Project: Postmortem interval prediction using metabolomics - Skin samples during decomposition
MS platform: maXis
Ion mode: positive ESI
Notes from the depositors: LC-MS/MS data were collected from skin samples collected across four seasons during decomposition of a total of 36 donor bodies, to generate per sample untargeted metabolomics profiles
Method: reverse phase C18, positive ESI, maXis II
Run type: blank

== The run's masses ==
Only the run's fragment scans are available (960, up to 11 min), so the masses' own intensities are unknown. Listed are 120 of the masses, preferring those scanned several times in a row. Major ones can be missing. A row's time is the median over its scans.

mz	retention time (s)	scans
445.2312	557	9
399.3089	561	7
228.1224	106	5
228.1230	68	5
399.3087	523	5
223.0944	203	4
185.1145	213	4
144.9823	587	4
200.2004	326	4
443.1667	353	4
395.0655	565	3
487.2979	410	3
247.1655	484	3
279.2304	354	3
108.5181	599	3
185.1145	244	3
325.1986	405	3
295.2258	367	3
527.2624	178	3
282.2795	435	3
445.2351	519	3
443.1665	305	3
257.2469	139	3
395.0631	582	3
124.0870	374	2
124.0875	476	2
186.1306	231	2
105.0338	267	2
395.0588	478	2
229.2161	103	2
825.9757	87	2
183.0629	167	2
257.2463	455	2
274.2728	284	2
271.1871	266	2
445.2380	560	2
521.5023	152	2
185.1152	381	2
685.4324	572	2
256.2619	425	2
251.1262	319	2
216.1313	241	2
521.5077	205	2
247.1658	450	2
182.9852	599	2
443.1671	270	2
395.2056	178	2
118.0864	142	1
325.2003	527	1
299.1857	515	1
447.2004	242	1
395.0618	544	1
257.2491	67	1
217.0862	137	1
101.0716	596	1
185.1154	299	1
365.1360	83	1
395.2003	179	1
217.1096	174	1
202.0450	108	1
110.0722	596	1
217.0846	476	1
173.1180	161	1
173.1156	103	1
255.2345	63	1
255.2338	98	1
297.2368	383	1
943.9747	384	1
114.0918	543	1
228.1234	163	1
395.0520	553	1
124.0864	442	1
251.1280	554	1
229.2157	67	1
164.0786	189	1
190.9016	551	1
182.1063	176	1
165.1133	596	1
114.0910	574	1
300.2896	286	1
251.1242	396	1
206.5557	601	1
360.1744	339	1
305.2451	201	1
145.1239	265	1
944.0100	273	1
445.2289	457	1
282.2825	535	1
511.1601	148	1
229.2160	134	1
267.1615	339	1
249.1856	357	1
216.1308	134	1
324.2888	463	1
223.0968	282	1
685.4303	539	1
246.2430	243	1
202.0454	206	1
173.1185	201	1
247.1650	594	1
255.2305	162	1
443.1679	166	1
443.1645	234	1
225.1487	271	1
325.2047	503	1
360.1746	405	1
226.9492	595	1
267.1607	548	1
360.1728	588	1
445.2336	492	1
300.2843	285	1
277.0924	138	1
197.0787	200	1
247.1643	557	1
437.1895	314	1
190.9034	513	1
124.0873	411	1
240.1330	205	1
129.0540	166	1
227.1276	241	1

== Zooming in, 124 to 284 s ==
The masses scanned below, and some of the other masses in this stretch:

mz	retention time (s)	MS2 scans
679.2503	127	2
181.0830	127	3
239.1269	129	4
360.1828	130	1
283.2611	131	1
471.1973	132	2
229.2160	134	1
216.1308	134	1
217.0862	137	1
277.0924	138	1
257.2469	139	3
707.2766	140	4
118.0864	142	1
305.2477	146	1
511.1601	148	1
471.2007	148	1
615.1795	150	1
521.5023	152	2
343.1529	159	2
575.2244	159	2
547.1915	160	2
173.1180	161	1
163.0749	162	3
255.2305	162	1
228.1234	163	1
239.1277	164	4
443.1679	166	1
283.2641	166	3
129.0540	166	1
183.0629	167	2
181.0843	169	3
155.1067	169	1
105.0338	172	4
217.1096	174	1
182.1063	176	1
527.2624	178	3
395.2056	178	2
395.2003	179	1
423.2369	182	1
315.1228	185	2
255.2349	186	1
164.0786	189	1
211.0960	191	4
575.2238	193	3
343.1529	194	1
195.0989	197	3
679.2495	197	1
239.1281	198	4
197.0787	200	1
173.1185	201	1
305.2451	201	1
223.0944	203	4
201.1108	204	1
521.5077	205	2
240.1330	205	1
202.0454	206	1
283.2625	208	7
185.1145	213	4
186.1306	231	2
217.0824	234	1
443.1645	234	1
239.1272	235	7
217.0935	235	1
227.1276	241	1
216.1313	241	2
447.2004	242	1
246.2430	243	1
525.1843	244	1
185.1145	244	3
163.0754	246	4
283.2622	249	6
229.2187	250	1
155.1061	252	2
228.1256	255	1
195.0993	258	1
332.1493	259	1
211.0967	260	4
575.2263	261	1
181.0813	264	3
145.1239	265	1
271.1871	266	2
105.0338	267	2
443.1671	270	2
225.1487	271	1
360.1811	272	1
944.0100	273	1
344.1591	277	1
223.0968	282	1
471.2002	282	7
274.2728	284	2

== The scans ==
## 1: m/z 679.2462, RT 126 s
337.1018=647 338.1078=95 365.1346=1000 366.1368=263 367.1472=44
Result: Ion formula probably C35H35N8O5S+. A better scan would help confirm this. Confidence 0.61.
Possible structures for C35H34N8O5S [M+H]+ (probability):
- [C-]#[N+]C(=Cc1cc2c(s1)-c1ccc(N(C)CCOC(=O)NCc3ccc(COc4nc(N)nc5nc[nH]c45)cc3)cc1C2(C)C)C(=O)OC 21%
- COC(=O)C(C#N)=Cc1cc2c(s1)-c1ccc(N(C)CCOC(=O)NCc3ccc(COc4nc(N)nc5nc[nH]c45)cc3)cc1C2(C)C 6%
- something else 73%

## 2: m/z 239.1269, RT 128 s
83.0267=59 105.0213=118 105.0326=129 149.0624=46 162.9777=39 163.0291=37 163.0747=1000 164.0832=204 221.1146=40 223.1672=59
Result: Likely formula C13H18O4 ([M+H]+, ion C13H19O4+). Confidence 0.93. Likely class: Benzene and substituted derivatives. A better scan would help confirm this.
Possible structures for C13H18O4 [M+H]+ (probability):
- 1-(2-hydroxypropoxy)propan-2-yl benzoate, CC(O)COCC(C)OC(=O)c1ccccc1 17%
- 1-(1-hydroxypropan-2-yloxy)propan-2-yl benzoate, CC(CO)OCC(C)OC(=O)c1ccccc1 8%
- 2-(2-hydroxypropoxy)propyl benzoate, CC(O)COC(C)COC(=O)c1ccccc1 8%
- 3-(3-hydroxypropoxy)propyl benzoate, O=C(OCCCOCCCO)c1ccccc1 5%
- 2-(1-hydroxypropan-2-yloxy)propyl benzoate, CC(CO)OC(C)COC(=O)c1ccccc1 4%
- something else 58%
Peak assignments:
- 105.0326 C7H5O+ loss of C6H14O3
- 163.0747 C10H11O2+ loss of C3H8O2

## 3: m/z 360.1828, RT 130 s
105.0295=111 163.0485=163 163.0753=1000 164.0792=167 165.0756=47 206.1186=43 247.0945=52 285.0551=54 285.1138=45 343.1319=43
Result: [M+NH4]+ of C20H22O5; best candidate, uncertain: Di(propylene glycol) dibenzoate, CC(COCC(C)OC(=O)c1ccccc1)OC(=O)c1ccccc1. A better scan would help confirm this. Confidence 0.56.
Possible structures for C20H22O5 [M+NH4]+ (probability):
- Di(propylene glycol) dibenzoate, CC(COCC(C)OC(=O)c1ccccc1)OC(=O)c1ccccc1 56%
- 3-(3-benzoyloxypropoxy)propyl benzoate, O=C(OCCCOCCCOC(=O)c1ccccc1)c1ccccc1 9%
- 2-(2-benzoyloxypropoxy)propyl benzoate, CC(COC(=O)c1ccccc1)OCC(C)OC(=O)c1ccccc1 9%
- something else 26%
Peak assignments:
- 163.0753 C10H11O2+ loss of C10H15NO3
- 165.0756 C6H13O5+ loss of C14H13N
- 206.1186 C12H16NO2+ loss of C8H10O3
- 247.0945 C14H15O4+ loss of C6H11NO
- 285.1138 C17H17O4+ loss of C3H9NO

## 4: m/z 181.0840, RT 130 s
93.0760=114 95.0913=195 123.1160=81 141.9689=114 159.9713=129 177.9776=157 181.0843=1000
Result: Ion formula probably C10H13O3+. A better scan would help confirm this.

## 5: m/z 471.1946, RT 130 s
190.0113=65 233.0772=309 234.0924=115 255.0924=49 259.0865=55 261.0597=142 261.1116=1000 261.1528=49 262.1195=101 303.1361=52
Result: Likely formula C24H32O8 ([M+Na]+, ion C24H32NaO8+). A better scan would help confirm this. Confidence 0.77.
Peak assignments:
- 233.0772 C11H14NaO4+

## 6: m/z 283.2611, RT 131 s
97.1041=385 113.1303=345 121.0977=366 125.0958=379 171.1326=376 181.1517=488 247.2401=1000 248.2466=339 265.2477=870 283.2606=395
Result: Ion formula probably C18H35O2+. Much of the strong signal is not assigned to this ion.

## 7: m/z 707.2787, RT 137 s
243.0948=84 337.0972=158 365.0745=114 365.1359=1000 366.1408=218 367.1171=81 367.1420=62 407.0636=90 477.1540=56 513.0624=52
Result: Tentatively Di(propylene glycol) dibenzoate, CC(COCC(C)OC(=O)c1ccccc1)OC(=O)c1ccccc1 or a related isomer (C20H22O5, [2M+Na]+). This ion alone may not settle the call. Confidence 0.58.

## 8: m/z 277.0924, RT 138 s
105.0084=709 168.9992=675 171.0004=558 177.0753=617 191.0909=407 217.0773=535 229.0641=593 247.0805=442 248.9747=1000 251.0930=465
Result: Precursor loses CH2O to 247.0805, C3H2O3 to 191.0909.

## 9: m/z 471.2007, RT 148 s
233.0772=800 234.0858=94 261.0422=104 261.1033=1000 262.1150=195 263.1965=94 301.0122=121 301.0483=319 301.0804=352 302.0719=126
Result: Ion formula probably C24H32NaO8+. A better scan would help confirm this. Much of the strong signal is not assigned to this ion.

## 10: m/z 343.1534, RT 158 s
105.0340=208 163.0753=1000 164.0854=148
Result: [M+H]+ of C20H22O5; best candidate, uncertain: Di(propylene glycol) dibenzoate, CC(COCC(C)OC(=O)c1ccccc1)OC(=O)c1ccccc1. Confidence 0.59. Likely class: Benzene and substituted derivatives.
Possible structures for C20H22O5 [M+H]+ (probability):
- Di(propylene glycol) dibenzoate, CC(COCC(C)OC(=O)c1ccccc1)OC(=O)c1ccccc1 59%
- 2-(2-benzoyloxypropoxy)propyl benzoate, CC(COC(=O)c1ccccc1)OCC(C)OC(=O)c1ccccc1 11%
- 3-(3-benzoyloxypropoxy)propyl benzoate, O=C(OCCCOCCCOC(=O)c1ccccc1)c1ccccc1 10%
- 2-(1-benzoyloxypropan-2-yloxy)propyl benzoate, CC(COC(=O)c1ccccc1)OC(C)COC(=O)c1ccccc1 9%
- something else 11%
Peak assignments:
- 105.0340 C7H5O+
- 163.0753 C10H11O2+ loss of C10H12O3

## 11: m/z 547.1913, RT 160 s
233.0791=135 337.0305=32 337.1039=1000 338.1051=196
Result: Candidate ion formulas, none certain: C26H31N2O11+ 0.11.

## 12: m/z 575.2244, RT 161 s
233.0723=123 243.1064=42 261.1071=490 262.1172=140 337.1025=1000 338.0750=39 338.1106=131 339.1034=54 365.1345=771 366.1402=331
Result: Likely formula C31H36O9 ([M+Na]+, ion C31H36NaO9+). Confidence 0.78.
Peak assignments:
- 243.1064 C8H19O8+
- 261.1071 C13H18NaO4+
- 337.1025 C18H18NaO5+
- 339.1034 C14H20NaO8+

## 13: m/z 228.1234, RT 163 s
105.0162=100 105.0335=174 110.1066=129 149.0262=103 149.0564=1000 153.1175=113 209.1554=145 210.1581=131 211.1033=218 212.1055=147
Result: Ion formula probably C11H18NO4+. A better scan would help confirm this. Much of the strong signal is not assigned to this ion.

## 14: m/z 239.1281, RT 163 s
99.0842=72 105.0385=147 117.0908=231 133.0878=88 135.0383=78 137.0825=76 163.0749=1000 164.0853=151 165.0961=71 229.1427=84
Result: Likely formula C13H18O4 ([M+H]+, ion C13H19O4+). Confidence 0.93. Likely class: Benzene and substituted derivatives. A better scan would help confirm this.
Peak assignments:
- 117.0908 C6H13O2+ loss of C7H6O2
- 133.0878 C6H13O3+ loss of C7H6O
- 137.0825 C5H13O4+ loss of C8H6
- 163.0749 C10H11O2+ loss of C3H8O2

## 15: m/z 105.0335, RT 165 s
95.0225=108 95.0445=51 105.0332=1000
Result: The ion is C7H5O+. May be an in-source fragment.

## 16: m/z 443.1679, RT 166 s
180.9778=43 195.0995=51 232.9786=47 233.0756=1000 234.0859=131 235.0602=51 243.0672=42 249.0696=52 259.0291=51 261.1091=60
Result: Ion formula probably C22H28NaO8+. A better scan would help confirm this. Much of the strong signal is not assigned to this ion.

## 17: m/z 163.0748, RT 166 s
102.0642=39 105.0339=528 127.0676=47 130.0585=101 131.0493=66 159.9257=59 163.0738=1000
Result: Likely formula C10H10O2 ([M+H]+, ion C10H11O2+). Confidence 0.74.
Possible structures for C10H10O2 [M+H]+ (probability):
- 1-(7-methoxycyclohepta-1,3,4,6-tetraen-1-yl)ethanone, COC1=CC=C=CC=C1C(C)=O 22%
- Benzoylacetone, CC(=O)CC(=O)c1ccccc1 13%
- Allyl benzoate, C=CCOC(=O)c1ccccc1 11%
- something else 54%
Peak assignments:
- 105.0339 C7H5O+ loss of C3H6O
- 131.0493 C9H7O+ loss of CH4O
- 163.0738 precursor

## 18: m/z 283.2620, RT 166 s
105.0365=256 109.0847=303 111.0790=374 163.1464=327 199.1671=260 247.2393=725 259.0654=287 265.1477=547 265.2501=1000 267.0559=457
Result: Ion formula probably C18H35O2+. Much of the strong signal is not assigned to this ion.

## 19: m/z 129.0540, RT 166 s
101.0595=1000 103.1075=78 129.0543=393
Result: Likely formula C6H8O3 ([M+H]+, ion C6H9O3+). A better scan would help confirm this. Confidence 0.73.
Possible structures for C6H8O3 [M+H]+ (probability):
- Furaneol, CC1=C(O)C(=O)C(C)O1 12%
- 5-hydroxy-3,4-dimethyl-3H-furan-2-one, CC1=C(O)OC(=O)C1C 5%
- 3-ethenyl-1,4-dioxan-2-one, C=CC1OCCOC1=O 4%
- 3-oxopent-1-enyl formate, CCC(=O)C=COC=O 3%
- something else 76%
Peak assignments:
- 101.0595 C5H9O2+ loss of CO
- 129.0543 precursor

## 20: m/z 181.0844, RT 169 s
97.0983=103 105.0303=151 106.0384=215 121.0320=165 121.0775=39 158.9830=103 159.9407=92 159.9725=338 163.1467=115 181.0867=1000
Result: The ion is C10H13O3+. This ion alone may not settle the call.

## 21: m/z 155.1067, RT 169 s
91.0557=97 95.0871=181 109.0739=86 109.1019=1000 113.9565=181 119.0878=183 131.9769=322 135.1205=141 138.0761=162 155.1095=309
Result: Likely formula C9H14O2 ([M+H]+, ion C9H15O2+). Confidence 0.84.
Possible structures for C9H14O2 [M+H]+ (probability):
- 5-methyl-2-oxabicyclo[4.2.1]nonan-3-one, CC1CC(=O)OC2CCC1C2 8%
- (2-Hydroxymethyl-cyclohexyl)-acetic acid lactone, O=C1CC2CCCCC2CO1 5%
- 5-methyl-3a,4,5,6,7,7a-hexahydro-3H-1-benzofuran-2-one, CC1CCC2OC(=O)CC2C1 4%
- something else 83%
Peak assignments:
- 91.0557 C7H7+
- 95.0871 C7H11+ loss of C2H4O2
- 109.1019 C8H13+ loss of CH2O2

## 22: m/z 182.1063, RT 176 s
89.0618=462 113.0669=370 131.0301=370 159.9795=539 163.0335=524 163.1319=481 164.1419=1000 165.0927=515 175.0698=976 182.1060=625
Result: Unknown.

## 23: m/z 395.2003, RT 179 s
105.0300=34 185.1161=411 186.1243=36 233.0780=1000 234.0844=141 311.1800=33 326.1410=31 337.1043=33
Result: Ion formula probably C19H32NaO7+. This ion alone may not settle the call. Confidence 0.62.
Peak assignments:
- 233.0780 C11H14NaO4+ loss of C8H18O3

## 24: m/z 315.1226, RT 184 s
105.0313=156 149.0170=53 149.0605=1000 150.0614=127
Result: [M+H]+ of C18H18O5, probably Diethylene glycol dibenzoate, O=C(OCCOCCOC(=O)c1ccccc1)c1ccccc1. A better scan would help confirm this. Confidence 0.87.
Possible structures for C18H18O5 [M+H]+ (probability):
- Diethylene glycol dibenzoate, O=C(OCCOCCOC(=O)c1ccccc1)c1ccccc1 87%
- something else 13%
Peak assignments:
- 149.0605 C9H9O2+ loss of C9H10O3

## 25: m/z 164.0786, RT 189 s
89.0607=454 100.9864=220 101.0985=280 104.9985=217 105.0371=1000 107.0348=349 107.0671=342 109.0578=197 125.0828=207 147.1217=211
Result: Ion formula probably C10H11O2+. What was isolated is the M+1 isotope of that ion.

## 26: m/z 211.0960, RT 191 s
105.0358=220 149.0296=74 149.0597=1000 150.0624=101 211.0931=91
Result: [M+H]+ of C11H14O4, probably 2-(2-Hydroxyethoxy)ethyl benzoate, O=C(OCCOCCO)c1ccccc1. Confidence 0.74. Likely class: Benzene and substituted derivatives. A better scan would help confirm this.
Possible structures for C11H14O4 [M+H]+ (probability):
- 2-(2-Hydroxyethoxy)ethyl benzoate, O=C(OCCOCCO)c1ccccc1 74%
- something else 26%
Peak assignments:
- 149.0597 C9H9O2+ loss of C2H6O2

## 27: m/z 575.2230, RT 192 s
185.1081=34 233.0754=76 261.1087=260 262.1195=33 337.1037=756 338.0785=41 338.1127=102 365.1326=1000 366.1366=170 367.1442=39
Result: Likely formula C31H36O9 ([M+Na]+, ion C31H36NaO9+). Confidence 0.79.
Peak assignments:
- 261.1087 C13H18NaO4+
- 365.1326 C20H22NaO5+

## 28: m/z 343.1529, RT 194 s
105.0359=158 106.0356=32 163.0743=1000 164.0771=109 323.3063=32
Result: Tentatively Di(propylene glycol) dibenzoate, CC(COCC(C)OC(=O)c1ccccc1)OC(=O)c1ccccc1 or a related isomer (C20H22O5, [M+H]+). A better scan would help confirm this. Confidence 0.68.
Possible structures for C20H22O5 [M+H]+ (probability):
- Di(propylene glycol) dibenzoate, CC(COCC(C)OC(=O)c1ccccc1)OC(=O)c1ccccc1 42%
- 2-(2-benzoyloxypropoxy)propyl benzoate, CC(COC(=O)c1ccccc1)OCC(C)OC(=O)c1ccccc1 4%
- something else 54%
Peak assignments:
- 163.0743 C10H11O2+ loss of C10H12O3

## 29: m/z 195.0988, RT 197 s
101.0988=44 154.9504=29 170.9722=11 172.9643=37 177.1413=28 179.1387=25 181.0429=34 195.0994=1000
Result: Ion formula probably C11H15O3+. A better scan would help confirm this.

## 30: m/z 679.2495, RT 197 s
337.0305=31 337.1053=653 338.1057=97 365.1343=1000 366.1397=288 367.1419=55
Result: Ion formula probably C38H40NaO10+. This ion alone may not settle the call. Confidence 0.76.

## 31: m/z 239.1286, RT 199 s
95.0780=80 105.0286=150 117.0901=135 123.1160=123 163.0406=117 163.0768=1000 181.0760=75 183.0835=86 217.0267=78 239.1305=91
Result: Likely formula C13H18O4 ([M+H]+, ion C13H19O4+). Confidence 0.92. Likely class: Benzene and substituted derivatives. A better scan would help confirm this.
Peak assignments:
- 117.0901 C6H13O2+ loss of C7H6O2
- 123.1160 C9H15+ loss of C4H4O4
- 163.0768 C10H11O2+ loss of C3H8O2
- 239.1305 precursor

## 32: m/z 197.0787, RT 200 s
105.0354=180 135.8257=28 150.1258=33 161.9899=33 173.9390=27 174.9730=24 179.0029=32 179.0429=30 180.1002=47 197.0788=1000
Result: Ion formula probably C8H14NaO4+. This ion alone may not settle the call.

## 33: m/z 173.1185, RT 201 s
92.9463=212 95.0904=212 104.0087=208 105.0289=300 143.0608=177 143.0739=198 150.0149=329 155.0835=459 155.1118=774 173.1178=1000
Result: The ion is C9H17O3+. A better scan would help confirm this. Much of the strong signal is not assigned to this ion.

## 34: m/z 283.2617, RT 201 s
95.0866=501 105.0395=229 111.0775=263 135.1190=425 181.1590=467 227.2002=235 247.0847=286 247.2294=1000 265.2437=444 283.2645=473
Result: Ion formula probably C18H35O2+. Much of the strong signal is not assigned to this ion.

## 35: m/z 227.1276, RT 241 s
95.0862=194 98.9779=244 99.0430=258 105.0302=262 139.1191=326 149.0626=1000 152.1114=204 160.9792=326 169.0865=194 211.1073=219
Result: Precursor loses C5H8O4 to 95.0862. Fragments with one fitting formula: 95.0862 C7H11+.

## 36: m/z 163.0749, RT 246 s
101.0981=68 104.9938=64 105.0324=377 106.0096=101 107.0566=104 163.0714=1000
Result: Candidate ion formulas, none certain: C10H11O2+ 0.32.

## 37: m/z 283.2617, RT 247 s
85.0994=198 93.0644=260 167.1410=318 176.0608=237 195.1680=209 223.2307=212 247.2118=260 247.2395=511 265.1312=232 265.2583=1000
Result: Ion formula probably C18H35O2+. Much of the strong signal is not assigned to this ion.

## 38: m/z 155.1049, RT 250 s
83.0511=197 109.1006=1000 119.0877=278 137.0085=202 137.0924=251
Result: Likely formula C9H14O2 ([M+H]+, ion C9H15O2+). Confidence 0.76.
Peak assignments:
- 109.1006 C8H13+ loss of CH2O2

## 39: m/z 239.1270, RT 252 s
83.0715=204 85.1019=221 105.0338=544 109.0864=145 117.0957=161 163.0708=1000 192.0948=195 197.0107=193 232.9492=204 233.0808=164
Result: The ion is C13H19O4+. A better scan would help confirm this. Much of the strong signal is not assigned to this ion.

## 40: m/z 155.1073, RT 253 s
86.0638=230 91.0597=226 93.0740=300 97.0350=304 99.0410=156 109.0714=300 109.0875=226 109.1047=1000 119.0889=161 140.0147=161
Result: The ion is C9H15O2+. A better scan would help confirm this. Much of the strong signal is not assigned to this ion.

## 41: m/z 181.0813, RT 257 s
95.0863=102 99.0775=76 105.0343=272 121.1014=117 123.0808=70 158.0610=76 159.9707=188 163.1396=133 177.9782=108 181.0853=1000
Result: Fragments with one fitting formula: 95.0863 C7H11+.

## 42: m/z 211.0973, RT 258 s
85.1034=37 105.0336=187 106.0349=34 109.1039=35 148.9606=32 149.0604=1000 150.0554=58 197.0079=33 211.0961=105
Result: [M+H]+ of C11H14O4, probably 2-(2-Hydroxyethoxy)ethyl benzoate, O=C(OCCOCCO)c1ccccc1. Confidence 0.71. Likely class: Benzene and substituted derivatives. A better scan would help confirm this.
Possible structures for C11H14O4 [M+H]+ (probability):
- 2-(2-Hydroxyethoxy)ethyl benzoate, O=C(OCCOCCO)c1ccccc1 71%
- something else 29%
Peak assignments:
- 105.0336 C7H5O+ benzoyl
- 149.0604 C9H9O2+ loss of C2H6O2
- 211.0961 precursor

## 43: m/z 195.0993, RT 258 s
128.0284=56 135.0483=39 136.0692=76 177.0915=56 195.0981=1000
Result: Ion formula probably C9H16NaO3+. This ion alone may not settle the call.

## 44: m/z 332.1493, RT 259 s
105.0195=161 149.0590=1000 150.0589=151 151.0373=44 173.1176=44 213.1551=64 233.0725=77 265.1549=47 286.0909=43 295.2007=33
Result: Likely formula C18H18O5 ([M+NH4]+, ion C18H22NO5+). A better scan would help confirm this. Confidence 0.71.
Possible structures for C18H18O5 [M+NH4]+ (probability):
- Diethylene glycol dibenzoate, O=C(OCCOCCOC(=O)c1ccccc1)c1ccccc1 32%
- something else 68%
Peak assignments:
- 105.0195 C3H5O4+
- 149.0590 C9H9O2+ loss of C9H13NO3
- 151.0373 C8H7O3+ loss of C10H15NO2
- 173.1176 C9H17O3+ loss of C9H5NO2

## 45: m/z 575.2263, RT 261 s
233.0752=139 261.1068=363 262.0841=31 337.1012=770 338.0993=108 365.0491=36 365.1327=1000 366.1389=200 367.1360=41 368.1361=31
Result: Likely formula C31H36O9 ([M+Na]+, ion C31H36NaO9+). Confidence 0.77.
Peak assignments:
- 337.1012 C18H18NaO5+
- 365.1327 C20H22NaO5+

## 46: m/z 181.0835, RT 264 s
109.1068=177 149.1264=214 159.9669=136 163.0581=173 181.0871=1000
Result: Ion formula probably C10H13O3+. This ion alone may not settle the call.

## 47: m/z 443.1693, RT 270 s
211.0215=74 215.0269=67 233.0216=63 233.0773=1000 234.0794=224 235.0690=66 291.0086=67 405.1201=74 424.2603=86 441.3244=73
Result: The ion is C22H28NaO8+. A better scan would help confirm this. Confidence 0.94.
Peak assignments:
- 233.0773 C11H14NaO4+
- 291.0086 C11H8NaO8+ loss of C11H20

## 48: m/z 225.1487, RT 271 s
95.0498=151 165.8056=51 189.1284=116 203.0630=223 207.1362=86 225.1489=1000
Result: Ion formula probably C13H21O3+. Confidence 0.54.
Possible structures for C13H20O3 [M+H]+ (probability):
- CC(C)CC1CC2CCCC(O)=C2C(=O)O1 26%
- 10-(3-oxocyclopropen-1-yl)decanoic acid, O=C(O)CCCCCCCCCc1cc1=O 3%
- something else 71%
Peak assignments:
- 95.0498 C6H7O+ loss of C7H14O2
- 189.1284 C13H17O+ loss of 2 H2O
- 207.1362 C13H19O2+ loss of H2O
- 225.1489 precursor

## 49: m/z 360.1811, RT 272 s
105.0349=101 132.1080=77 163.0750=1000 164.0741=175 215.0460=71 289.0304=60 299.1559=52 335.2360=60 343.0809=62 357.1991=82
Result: Ion formula probably C20H26NO5+. A better scan would help confirm this. Confidence 0.87.
Peak assignments:
- 105.0349 C7H5O+
- 163.0750 C10H11O2+ loss of C10H15NO3

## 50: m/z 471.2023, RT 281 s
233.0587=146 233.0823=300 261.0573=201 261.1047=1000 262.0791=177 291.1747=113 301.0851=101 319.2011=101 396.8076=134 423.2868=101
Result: Ion formula probably C24H32NaO8+. A better scan would help confirm this. Much of the strong signal is not assigned to this ion.

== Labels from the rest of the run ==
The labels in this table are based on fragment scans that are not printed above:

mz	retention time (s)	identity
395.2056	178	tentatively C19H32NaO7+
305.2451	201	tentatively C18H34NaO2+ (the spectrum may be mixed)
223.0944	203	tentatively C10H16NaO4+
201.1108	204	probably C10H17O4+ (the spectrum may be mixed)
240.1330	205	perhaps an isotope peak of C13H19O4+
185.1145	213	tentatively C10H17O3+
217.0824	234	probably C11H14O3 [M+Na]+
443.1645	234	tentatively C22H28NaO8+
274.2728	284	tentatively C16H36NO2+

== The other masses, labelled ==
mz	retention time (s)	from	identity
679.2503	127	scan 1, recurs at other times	tentatively C35H35N8O5S+ (perhaps background, or a peak's tail)
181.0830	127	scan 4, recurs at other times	tentatively C10H13O3+ (perhaps background, or a peak's tail)
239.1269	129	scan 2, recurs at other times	probably C13H18O4 [M+H]+ (perhaps background, or a peak's tail)
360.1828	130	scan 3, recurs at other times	tentatively Di(propylene glycol) dibenzoate, C20H22O5 [M+NH4]+, usually a lab contaminant (perhaps background, or a peak's tail)
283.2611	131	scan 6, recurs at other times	tentatively C18H35O2+ (the spectrum may be mixed) (perhaps background, or a peak's tail)
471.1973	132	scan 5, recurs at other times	probably C24H32O8 [M+Na]+ (perhaps background, or a peak's tail)
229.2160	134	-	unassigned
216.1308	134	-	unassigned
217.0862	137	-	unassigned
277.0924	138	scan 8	unassigned
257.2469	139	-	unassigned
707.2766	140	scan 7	tentatively Di(propylene glycol) dibenzoate or an isomer, C20H22O5 [2M+Na]+, usually a lab contaminant
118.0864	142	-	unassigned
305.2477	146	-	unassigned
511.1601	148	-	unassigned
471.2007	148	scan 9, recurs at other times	tentatively C24H32NaO8+ (the spectrum may be mixed) (perhaps background, or a peak's tail)
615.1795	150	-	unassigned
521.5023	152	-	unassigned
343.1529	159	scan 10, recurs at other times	tentatively Di(propylene glycol) dibenzoate, C20H22O5 [M+H]+, usually a lab contaminant (perhaps background, or a peak's tail)
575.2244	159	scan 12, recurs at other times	probably C31H36O9 [M+Na]+ (perhaps background, or a peak's tail)
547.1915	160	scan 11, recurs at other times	unassigned (perhaps background, or a peak's tail)
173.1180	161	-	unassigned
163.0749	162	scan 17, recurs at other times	probably C10H10O2 [M+H]+ (perhaps background, or a peak's tail)
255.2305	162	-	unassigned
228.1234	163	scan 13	tentatively C11H18NO4+ (the spectrum may be mixed)
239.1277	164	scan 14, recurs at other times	probably C13H18O4 [M+H]+ (perhaps background, or a peak's tail)
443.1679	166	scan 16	tentatively C22H28NaO8+ (the spectrum may be mixed)
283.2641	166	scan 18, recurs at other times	tentatively C18H35O2+ (the spectrum may be mixed) (perhaps background, or a peak's tail)
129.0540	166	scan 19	probably C6H8O3 [M+H]+
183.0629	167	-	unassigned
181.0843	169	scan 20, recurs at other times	probably C10H13O3+ (perhaps background, or a peak's tail)
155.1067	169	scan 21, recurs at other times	probably C9H14O2 [M+H]+ (perhaps background, or a peak's tail)
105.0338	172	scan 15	probably C7H5O+
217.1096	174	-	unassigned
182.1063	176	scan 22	unassigned
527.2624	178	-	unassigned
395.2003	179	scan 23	tentatively C19H32NaO7+
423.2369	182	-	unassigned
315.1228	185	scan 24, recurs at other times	likely Diethylene glycol dibenzoate, C18H18O5 [M+H]+, usually a lab contaminant (perhaps background, or a peak's tail)
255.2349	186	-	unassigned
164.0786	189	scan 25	perhaps an isotope peak of C10H11O2+
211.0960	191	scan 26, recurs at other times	likely 2-(2-Hydroxyethoxy)ethyl benzoate, C11H14O4 [M+H]+, usually a lab contaminant (perhaps background, or a peak's tail)
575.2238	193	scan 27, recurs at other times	probably C31H36O9 [M+Na]+ (perhaps background, or a peak's tail)
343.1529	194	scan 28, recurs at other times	tentatively Di(propylene glycol) dibenzoate or an isomer, C20H22O5 [M+H]+, usually a lab contaminant (perhaps background, or a peak's tail)
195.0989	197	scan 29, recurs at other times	tentatively C11H15O3+ (perhaps background, or a peak's tail)
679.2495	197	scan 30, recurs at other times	tentatively C38H40NaO10+ (perhaps background, or a peak's tail)
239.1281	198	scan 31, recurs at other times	probably C13H18O4 [M+H]+ (perhaps background, or a peak's tail)
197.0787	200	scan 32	tentatively C8H14NaO4+
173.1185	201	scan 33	probably C9H17O3+ (the spectrum may be mixed)
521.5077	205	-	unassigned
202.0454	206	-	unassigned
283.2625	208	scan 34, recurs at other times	tentatively C18H35O2+ (the spectrum may be mixed) (perhaps background, or a peak's tail)
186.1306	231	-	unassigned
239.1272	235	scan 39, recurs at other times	probably C13H19O4+ (the spectrum may be mixed) (perhaps background, or a peak's tail)
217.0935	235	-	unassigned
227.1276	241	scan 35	unassigned
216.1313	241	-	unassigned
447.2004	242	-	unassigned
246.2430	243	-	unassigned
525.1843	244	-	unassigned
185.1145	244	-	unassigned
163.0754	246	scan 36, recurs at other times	unassigned (perhaps background, or a peak's tail)
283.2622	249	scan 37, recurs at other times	tentatively C18H35O2+ (the spectrum may be mixed) (perhaps background, or a peak's tail)
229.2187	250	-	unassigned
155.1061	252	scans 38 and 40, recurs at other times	probably C9H14O2 [M+H]+ (perhaps background, or a peak's tail)
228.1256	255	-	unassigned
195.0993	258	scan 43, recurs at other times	tentatively C9H16NaO3+ (perhaps background, or a peak's tail)
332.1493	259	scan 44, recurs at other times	probably C18H18O5 [M+NH4]+ (perhaps background, or a peak's tail)
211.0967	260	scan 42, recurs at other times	likely 2-(2-Hydroxyethoxy)ethyl benzoate, C11H14O4 [M+H]+, usually a lab contaminant (perhaps background, or a peak's tail)
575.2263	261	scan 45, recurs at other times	probably C31H36O9 [M+Na]+ (perhaps background, or a peak's tail)
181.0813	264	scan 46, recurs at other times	tentatively C10H13O3+ (perhaps background, or a peak's tail)
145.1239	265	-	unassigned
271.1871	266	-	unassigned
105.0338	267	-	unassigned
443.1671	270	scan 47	probably C22H28NaO8+
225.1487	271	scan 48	tentatively C13H21O3+
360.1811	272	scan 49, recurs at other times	tentatively C20H26NO5+ (perhaps background, or a peak's tail)
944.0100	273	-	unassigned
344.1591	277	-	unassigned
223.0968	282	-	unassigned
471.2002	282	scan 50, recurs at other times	tentatively C24H32NaO8+ (the spectrum may be mixed) (perhaps background, or a peak's tail)